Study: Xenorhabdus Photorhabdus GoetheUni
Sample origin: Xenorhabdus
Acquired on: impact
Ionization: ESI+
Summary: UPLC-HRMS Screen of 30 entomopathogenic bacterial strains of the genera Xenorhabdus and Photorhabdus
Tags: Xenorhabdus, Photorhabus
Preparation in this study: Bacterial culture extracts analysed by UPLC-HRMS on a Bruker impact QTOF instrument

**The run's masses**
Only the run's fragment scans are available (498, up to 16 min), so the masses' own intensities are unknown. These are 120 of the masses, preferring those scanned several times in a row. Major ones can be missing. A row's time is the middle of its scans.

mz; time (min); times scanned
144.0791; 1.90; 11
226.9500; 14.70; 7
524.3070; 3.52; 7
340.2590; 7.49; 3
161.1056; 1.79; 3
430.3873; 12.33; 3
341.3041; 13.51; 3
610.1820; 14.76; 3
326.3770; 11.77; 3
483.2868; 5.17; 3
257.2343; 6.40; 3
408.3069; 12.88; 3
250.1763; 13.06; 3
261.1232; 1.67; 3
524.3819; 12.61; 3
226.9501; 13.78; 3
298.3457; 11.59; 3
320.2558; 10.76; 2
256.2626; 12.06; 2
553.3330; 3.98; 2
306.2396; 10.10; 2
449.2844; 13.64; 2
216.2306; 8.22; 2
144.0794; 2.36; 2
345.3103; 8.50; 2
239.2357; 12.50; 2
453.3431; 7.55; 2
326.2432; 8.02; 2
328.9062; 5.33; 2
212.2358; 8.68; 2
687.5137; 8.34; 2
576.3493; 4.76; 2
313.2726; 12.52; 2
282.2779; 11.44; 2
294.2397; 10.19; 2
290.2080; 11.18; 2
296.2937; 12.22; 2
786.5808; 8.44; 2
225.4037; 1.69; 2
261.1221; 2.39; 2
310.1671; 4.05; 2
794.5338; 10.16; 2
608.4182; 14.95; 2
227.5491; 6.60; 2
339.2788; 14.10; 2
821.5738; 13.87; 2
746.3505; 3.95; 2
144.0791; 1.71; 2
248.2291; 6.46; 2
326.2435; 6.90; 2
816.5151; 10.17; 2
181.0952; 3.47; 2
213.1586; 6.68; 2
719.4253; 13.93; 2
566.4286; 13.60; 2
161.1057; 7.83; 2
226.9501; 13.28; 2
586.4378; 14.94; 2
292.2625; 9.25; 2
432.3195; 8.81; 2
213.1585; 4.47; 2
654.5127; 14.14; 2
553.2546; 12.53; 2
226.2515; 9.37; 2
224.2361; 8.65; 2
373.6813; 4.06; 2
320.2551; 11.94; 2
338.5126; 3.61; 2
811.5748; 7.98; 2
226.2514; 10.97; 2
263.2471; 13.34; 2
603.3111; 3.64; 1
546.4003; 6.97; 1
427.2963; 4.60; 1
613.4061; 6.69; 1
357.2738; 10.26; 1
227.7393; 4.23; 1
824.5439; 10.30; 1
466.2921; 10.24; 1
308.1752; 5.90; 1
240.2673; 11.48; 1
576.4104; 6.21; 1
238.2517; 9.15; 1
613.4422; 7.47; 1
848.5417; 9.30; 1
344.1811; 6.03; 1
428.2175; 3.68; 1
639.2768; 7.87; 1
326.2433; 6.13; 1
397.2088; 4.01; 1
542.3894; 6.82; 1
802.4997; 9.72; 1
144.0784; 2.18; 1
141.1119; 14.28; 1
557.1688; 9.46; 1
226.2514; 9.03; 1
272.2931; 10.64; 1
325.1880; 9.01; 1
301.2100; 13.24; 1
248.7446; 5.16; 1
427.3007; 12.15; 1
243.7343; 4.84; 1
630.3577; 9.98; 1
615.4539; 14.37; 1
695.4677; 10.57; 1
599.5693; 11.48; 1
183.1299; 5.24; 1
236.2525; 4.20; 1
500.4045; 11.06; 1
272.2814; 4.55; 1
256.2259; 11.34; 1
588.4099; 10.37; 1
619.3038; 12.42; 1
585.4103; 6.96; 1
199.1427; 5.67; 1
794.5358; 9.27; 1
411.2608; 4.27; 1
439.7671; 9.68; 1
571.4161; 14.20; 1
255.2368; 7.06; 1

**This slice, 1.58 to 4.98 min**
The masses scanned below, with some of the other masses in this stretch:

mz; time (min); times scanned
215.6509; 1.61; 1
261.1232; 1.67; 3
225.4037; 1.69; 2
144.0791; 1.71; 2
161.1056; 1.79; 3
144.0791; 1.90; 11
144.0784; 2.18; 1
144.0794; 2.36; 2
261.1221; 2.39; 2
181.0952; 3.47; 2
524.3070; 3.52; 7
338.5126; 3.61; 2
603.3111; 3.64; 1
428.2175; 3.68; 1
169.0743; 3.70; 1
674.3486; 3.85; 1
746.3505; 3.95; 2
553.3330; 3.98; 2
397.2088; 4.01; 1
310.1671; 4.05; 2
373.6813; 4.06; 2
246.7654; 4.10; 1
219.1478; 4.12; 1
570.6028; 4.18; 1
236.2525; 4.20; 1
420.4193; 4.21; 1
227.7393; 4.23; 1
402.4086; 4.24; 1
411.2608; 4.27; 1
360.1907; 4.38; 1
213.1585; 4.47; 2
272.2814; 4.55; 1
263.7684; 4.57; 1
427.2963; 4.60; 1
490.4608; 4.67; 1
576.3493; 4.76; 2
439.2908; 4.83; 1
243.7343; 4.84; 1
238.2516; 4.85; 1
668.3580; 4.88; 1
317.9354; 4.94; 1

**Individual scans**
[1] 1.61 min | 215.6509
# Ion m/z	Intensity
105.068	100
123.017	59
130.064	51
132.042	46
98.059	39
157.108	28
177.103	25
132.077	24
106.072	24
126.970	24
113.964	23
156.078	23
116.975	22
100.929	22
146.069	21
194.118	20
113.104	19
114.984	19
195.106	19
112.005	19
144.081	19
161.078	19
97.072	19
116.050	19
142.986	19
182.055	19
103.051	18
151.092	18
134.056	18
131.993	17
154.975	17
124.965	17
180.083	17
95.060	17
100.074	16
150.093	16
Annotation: Not annotated.

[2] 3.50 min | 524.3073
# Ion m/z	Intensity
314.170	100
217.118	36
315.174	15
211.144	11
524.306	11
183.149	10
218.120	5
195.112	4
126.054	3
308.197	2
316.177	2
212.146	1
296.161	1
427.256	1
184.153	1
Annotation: C25H42N5O7+; most likely C25H41N5O7 as [M+H]+. No structure assigned.
Peak formulas, by exact mass:
  524.306 precursor
  183.149 C10H19N2O+
Ranked candidates for C25H41N5O7 [M+H]+:
  CCC(C)C(NC(=O)C1CCCN1)C(=O)N1CCCC1C(=O)N1CCCC1C(=O)NC(C(=O)O)C(C)O (in silico): 0.16
  CC(C)CC(NC(=O)C1CCCN1)C(=O)N1CCCC1C(=O)N1CCCC1C(=O)NC(C(=O)O)C(C)O (in silico): 0.08
  other: 0.76

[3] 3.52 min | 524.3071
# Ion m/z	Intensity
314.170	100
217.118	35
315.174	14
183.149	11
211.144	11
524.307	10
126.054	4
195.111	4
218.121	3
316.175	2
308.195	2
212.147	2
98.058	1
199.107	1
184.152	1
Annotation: C25H42N5O7+; most likely C25H41N5O7 as [M+H]+. No structure assigned.
Peak formulas, by exact mass:
  524.307 precursor
  183.149 C10H19N2O+
  126.054 C6H8NO2+
Ranked candidates for C25H41N5O7 [M+H]+:
  CCC(C)C(NC(=O)C1CCCN1)C(=O)N1CCCC1C(=O)N1CCCC1C(=O)NC(C(=O)O)C(C)O (in silico): 0.16
  CC(C)CC(NC(=O)C1CCCN1)C(=O)N1CCCC1C(=O)N1CCCC1C(=O)NC(C(=O)O)C(C)O (in silico): 0.08
  other: 0.76

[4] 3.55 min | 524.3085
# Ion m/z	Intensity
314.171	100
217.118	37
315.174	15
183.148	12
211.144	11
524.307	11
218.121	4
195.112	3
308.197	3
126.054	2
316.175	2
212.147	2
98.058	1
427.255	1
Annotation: C25H42N5O7+; most likely C25H41N5O7 as [M+H]+. No structure assigned. Class: Polypeptides.
Peak formulas, by exact mass:
  524.307 precursor
  183.148 C10H19N2O+
Ranked candidates for C25H41N5O7 [M+H]+:
  CCC(C)C(NC(=O)C1CCCN1)C(=O)N1CCCC1C(=O)N1CCCC1C(=O)NC(C(=O)O)C(C)O (in silico): 0.16
  CC(C)CC(NC(=O)C1CCCN1)C(=O)N1CCCC1C(=O)N1CCCC1C(=O)NC(C(=O)O)C(C)O (in silico): 0.08
  other: 0.76

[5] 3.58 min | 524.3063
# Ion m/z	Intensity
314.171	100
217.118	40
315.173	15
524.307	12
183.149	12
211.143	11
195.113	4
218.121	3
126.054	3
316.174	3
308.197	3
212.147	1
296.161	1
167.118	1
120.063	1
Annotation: C25H42N5O7+; most likely C25H41N5O7 as [M+H]+. No structure assigned. Class: Polypeptides.
Peak formulas, by exact mass:
  524.307 precursor
  183.149 C10H19N2O+
Ranked candidates for C25H41N5O7 [M+H]+:
  CCC(C)C(NC(=O)C1CCCN1)C(=O)N1CCCC1C(=O)N1CCCC1C(=O)NC(C(=O)O)C(C)O (in silico): 0.16
  CC(C)CC(NC(=O)C1CCCN1)C(=O)N1CCCC1C(=O)N1CCCC1C(=O)NC(C(=O)O)C(C)O (in silico): 0.08
  other: 0.76

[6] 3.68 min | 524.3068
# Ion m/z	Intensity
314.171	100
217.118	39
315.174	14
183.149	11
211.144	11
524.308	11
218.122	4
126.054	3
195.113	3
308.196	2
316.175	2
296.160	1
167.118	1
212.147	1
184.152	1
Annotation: C25H42N5O7+; most likely C25H41N5O7 as [M+H]+. No structure assigned. Class: Polypeptides.
Peak formulas, by exact mass:
  524.308 precursor
  183.149 C10H19N2O+
Ranked candidates for C25H41N5O7 [M+H]+:
  CCC(C)C(NC(=O)C1CCCN1)C(=O)N1CCCC1C(=O)N1CCCC1C(=O)NC(C(=O)O)C(C)O (in silico): 0.16
  CC(C)CC(NC(=O)C1CCCN1)C(=O)N1CCCC1C(=O)N1CCCC1C(=O)NC(C(=O)O)C(C)O (in silico): 0.08
  other: 0.76

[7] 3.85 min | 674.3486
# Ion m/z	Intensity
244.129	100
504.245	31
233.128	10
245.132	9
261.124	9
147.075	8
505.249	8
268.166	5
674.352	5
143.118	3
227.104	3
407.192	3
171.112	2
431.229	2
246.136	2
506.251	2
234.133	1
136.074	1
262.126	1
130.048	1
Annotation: C32H48N7O9+; most likely C32H47N7O9 as [M+H]+. No structure assigned.
Peak formulas, by exact mass:
  268.166 C18H22NO+
  261.124 C19H17O+
  147.075 C5H11N2O3+
Ranked candidates for C32H47N7O9 [M+H]+:
  CC(N)C(=O)NC(C(=O)N1CCCC1C(=O)NC(Cc1ccc(O)cc1)C(=O)N1CCCC1C(=O)NC(CCC(N)=O)C(=O)O)C(C)C: 0.45
  other: 0.55

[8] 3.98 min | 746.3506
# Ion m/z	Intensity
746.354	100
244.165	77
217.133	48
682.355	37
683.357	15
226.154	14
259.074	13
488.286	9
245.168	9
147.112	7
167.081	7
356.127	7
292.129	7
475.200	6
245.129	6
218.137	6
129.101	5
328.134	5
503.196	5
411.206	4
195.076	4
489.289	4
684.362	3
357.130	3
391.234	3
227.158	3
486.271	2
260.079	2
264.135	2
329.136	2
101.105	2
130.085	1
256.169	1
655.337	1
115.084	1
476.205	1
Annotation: C35H52N7O9S+; most likely C35H51N7O9S as [M+H]+. No structure assigned.
Peak formulas, by exact mass:
  746.354 precursor
  147.112 C6H15N2O2+
  129.101 C6H13N2O+
Ranked candidates for C35H51N7O9S [M+H]+:
  CS(=O)CCC(NC(=O)C1CCC(=O)N1)C(=O)N1CCCC1C(=O)NC(Cc1ccccc1)C(=O)N1CCCC1C(=O)NC(CCCCN)C(=O)O (in silico): 0.20
  other: 0.80

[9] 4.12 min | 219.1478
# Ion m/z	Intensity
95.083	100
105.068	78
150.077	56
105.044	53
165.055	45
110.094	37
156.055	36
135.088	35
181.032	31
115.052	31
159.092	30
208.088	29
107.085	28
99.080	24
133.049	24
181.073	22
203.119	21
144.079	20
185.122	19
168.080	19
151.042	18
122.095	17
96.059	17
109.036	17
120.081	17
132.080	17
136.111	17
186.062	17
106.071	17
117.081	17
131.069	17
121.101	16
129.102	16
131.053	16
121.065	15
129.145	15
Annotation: Fragments with one fitting formula: 121.101 C9H13+, 107.085 C8H11+. Tentative formulas, best first: C13H19N2O+, score 0.37.

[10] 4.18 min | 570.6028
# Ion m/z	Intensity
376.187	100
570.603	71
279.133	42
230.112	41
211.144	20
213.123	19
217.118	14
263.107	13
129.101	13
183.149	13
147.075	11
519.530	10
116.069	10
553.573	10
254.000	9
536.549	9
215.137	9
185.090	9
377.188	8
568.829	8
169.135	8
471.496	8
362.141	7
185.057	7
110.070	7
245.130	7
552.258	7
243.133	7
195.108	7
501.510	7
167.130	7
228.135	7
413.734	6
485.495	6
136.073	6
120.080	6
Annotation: Fragments with one fitting formula: 120.080 C8H10N+, 116.069 C5H10NO2+.

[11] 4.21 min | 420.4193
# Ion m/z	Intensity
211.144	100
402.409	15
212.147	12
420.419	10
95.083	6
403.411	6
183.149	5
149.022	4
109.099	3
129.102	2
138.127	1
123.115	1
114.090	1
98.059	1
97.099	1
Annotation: Ion C28H54NO+; neutral C28H53NO, RDBE 3; structure open.
Peak formulas, by exact mass:
  420.419 precursor
  402.409 C28H52N+
  95.083 C7H11+

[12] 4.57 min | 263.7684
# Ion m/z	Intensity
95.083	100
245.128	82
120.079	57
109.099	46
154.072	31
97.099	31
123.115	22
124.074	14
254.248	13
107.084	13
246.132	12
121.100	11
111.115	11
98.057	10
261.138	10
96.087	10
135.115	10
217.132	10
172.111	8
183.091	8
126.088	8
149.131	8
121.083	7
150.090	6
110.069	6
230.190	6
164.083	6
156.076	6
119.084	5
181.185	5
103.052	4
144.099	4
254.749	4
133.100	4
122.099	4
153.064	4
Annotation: No confident match or formula.

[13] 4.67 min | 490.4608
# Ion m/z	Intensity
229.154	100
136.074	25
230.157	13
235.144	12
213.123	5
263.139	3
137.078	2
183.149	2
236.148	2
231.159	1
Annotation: Tentative formulas, best first: C32H60NO2+, score 0.79. Assuming C32H60NO2+: fragment formulas: 229.154 C16H21O+, 136.074 C8H10NO+.

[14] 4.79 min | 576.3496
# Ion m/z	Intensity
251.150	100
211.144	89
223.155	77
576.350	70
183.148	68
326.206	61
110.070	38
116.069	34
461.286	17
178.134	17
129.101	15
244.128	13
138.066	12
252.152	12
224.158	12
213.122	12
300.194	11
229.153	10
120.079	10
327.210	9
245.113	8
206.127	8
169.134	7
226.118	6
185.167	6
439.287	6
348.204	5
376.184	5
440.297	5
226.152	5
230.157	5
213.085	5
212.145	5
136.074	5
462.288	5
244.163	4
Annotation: C28H46N7O6+; most likely C28H45N7O6 as [M+H]+. No structure assigned.
Peak formulas, by exact mass:
  576.350 precursor
  376.184 C19H26N3O5+
  244.163 C11H22N3O3+
  229.153 C11H21N2O3+
  226.152 C11H20N3O2+
  213.122 C10H17N2O3+
  206.127 C11H16N3O+
  183.148 C10H19N2O+
  169.134 C9H17N2O+
  136.074 C8H10NO+
  129.101 C6H13N2O+
  120.079 C8H10N+
  116.069 C5H10NO2+
  110.070 C5H8N3+
Ranked candidates for C28H45N7O6 [M+H]+:
  CC(C)CC(NC(=O)C1CCCN1C(=O)C(CC(C)C)NC(=O)C(N)Cc1cnc[nH]1)C(=O)N1CCCC1C(=O)O: 0.13
  CCC(C)C(NC(=O)C1CCCN1C(=O)C(NC(=O)C(N)Cc1cnc[nH]1)C(C)CC)C(=O)N1CCCC1C(=O)O (in silico): 0.04
  CCC(C)C(NC(=O)C(N)Cc1cnc[nH]1)C(=O)N1CCCC1C(=O)NC(CC(C)C)C(=O)N1CCCC1C(=O)O (in silico): 0.03
  other: 0.80

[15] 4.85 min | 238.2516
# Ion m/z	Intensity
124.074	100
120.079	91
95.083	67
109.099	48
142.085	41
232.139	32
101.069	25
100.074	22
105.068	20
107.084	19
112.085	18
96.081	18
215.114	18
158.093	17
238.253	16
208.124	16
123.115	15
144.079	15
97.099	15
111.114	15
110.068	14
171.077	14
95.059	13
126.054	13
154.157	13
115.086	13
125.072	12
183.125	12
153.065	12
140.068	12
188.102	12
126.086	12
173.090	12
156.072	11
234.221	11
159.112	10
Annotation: Fragments with one fitting formula: 154.157 C10H20N+, 111.114 C8H15+, 97.099 C7H13+, 96.081 C6H10N+.

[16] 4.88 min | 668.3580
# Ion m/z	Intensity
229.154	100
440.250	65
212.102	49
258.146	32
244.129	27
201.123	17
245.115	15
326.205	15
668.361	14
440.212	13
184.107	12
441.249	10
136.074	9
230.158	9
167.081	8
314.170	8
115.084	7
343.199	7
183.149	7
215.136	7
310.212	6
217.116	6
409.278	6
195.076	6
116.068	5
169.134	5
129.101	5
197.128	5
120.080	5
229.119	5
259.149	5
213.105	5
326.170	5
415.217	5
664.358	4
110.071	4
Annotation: C30H50N7O10+; most likely C30H49N7O10 as [M+H]+. No structure assigned.
Peak formulas, by exact mass:
  668.361 precursor
  440.212 C19H30N5O7+
  215.136 C10H19N2O3+
  201.123 C9H17N2O3+
  197.128 C10H17N2O2+
  195.076 C9H11N2O3+
  183.149 C10H19N2O+
  167.081 C8H11N2O2+
  136.074 C8H10NO+
  129.101 C6H13N2O+
  120.080 C8H10N+
  110.071 C5H8N3+

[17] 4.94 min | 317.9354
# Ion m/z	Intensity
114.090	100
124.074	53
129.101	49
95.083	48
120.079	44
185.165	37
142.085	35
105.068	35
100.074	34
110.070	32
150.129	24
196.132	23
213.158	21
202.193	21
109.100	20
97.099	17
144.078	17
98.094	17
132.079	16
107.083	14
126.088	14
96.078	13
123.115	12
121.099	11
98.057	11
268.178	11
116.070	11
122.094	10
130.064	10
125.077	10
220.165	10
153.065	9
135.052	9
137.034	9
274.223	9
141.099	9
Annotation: Fragments with one fitting formula: 116.070 C5H10NO2+, 98.094 C6H12N+, 97.099 C7H13+.

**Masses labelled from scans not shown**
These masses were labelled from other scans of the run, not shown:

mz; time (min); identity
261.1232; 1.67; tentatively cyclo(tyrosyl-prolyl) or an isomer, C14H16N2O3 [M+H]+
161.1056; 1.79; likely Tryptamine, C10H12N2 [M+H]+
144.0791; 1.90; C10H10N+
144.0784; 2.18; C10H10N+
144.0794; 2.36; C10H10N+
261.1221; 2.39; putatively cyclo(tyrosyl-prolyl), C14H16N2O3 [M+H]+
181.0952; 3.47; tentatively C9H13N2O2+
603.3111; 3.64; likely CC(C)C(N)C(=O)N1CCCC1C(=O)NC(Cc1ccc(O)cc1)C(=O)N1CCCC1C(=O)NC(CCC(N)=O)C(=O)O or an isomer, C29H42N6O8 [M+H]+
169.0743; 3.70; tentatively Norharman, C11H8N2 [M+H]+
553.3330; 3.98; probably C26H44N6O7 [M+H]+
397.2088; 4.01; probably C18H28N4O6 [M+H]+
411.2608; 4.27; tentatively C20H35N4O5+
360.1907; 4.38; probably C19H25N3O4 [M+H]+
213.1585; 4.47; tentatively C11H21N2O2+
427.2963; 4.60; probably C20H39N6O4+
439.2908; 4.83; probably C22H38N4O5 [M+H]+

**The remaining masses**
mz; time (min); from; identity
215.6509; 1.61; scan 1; not assigned
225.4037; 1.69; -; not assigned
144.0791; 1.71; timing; probably [M+H-NH3]+ of the molecule that gives 161.1056 (likely Tryptamine)
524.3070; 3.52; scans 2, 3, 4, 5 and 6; probably C25H41N5O7 [M+H]+
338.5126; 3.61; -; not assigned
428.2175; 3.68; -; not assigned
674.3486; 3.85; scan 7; probably C32H47N7O9 [M+H]+
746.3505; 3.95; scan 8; probably C35H51N7O9S [M+H]+
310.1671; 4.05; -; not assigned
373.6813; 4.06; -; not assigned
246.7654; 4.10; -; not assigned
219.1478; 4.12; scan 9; not assigned
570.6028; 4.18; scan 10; not assigned
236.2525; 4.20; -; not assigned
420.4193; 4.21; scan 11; C28H54NO+
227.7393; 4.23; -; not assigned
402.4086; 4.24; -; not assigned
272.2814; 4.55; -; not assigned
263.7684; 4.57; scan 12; not assigned
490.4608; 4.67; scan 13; not assigned
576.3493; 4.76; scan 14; probably C28H45N7O6 [M+H]+
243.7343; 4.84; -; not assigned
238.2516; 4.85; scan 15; not assigned
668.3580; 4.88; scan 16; probably C30H49N7O10 [M+H]+
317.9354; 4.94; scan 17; not assigned

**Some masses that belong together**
- At 1.79 min, 2 masses probably come from one molecule, likely Tryptamine (C10H12N2): 161.1056 [M+H]+ and 144.0791 [M+H-NH3]+.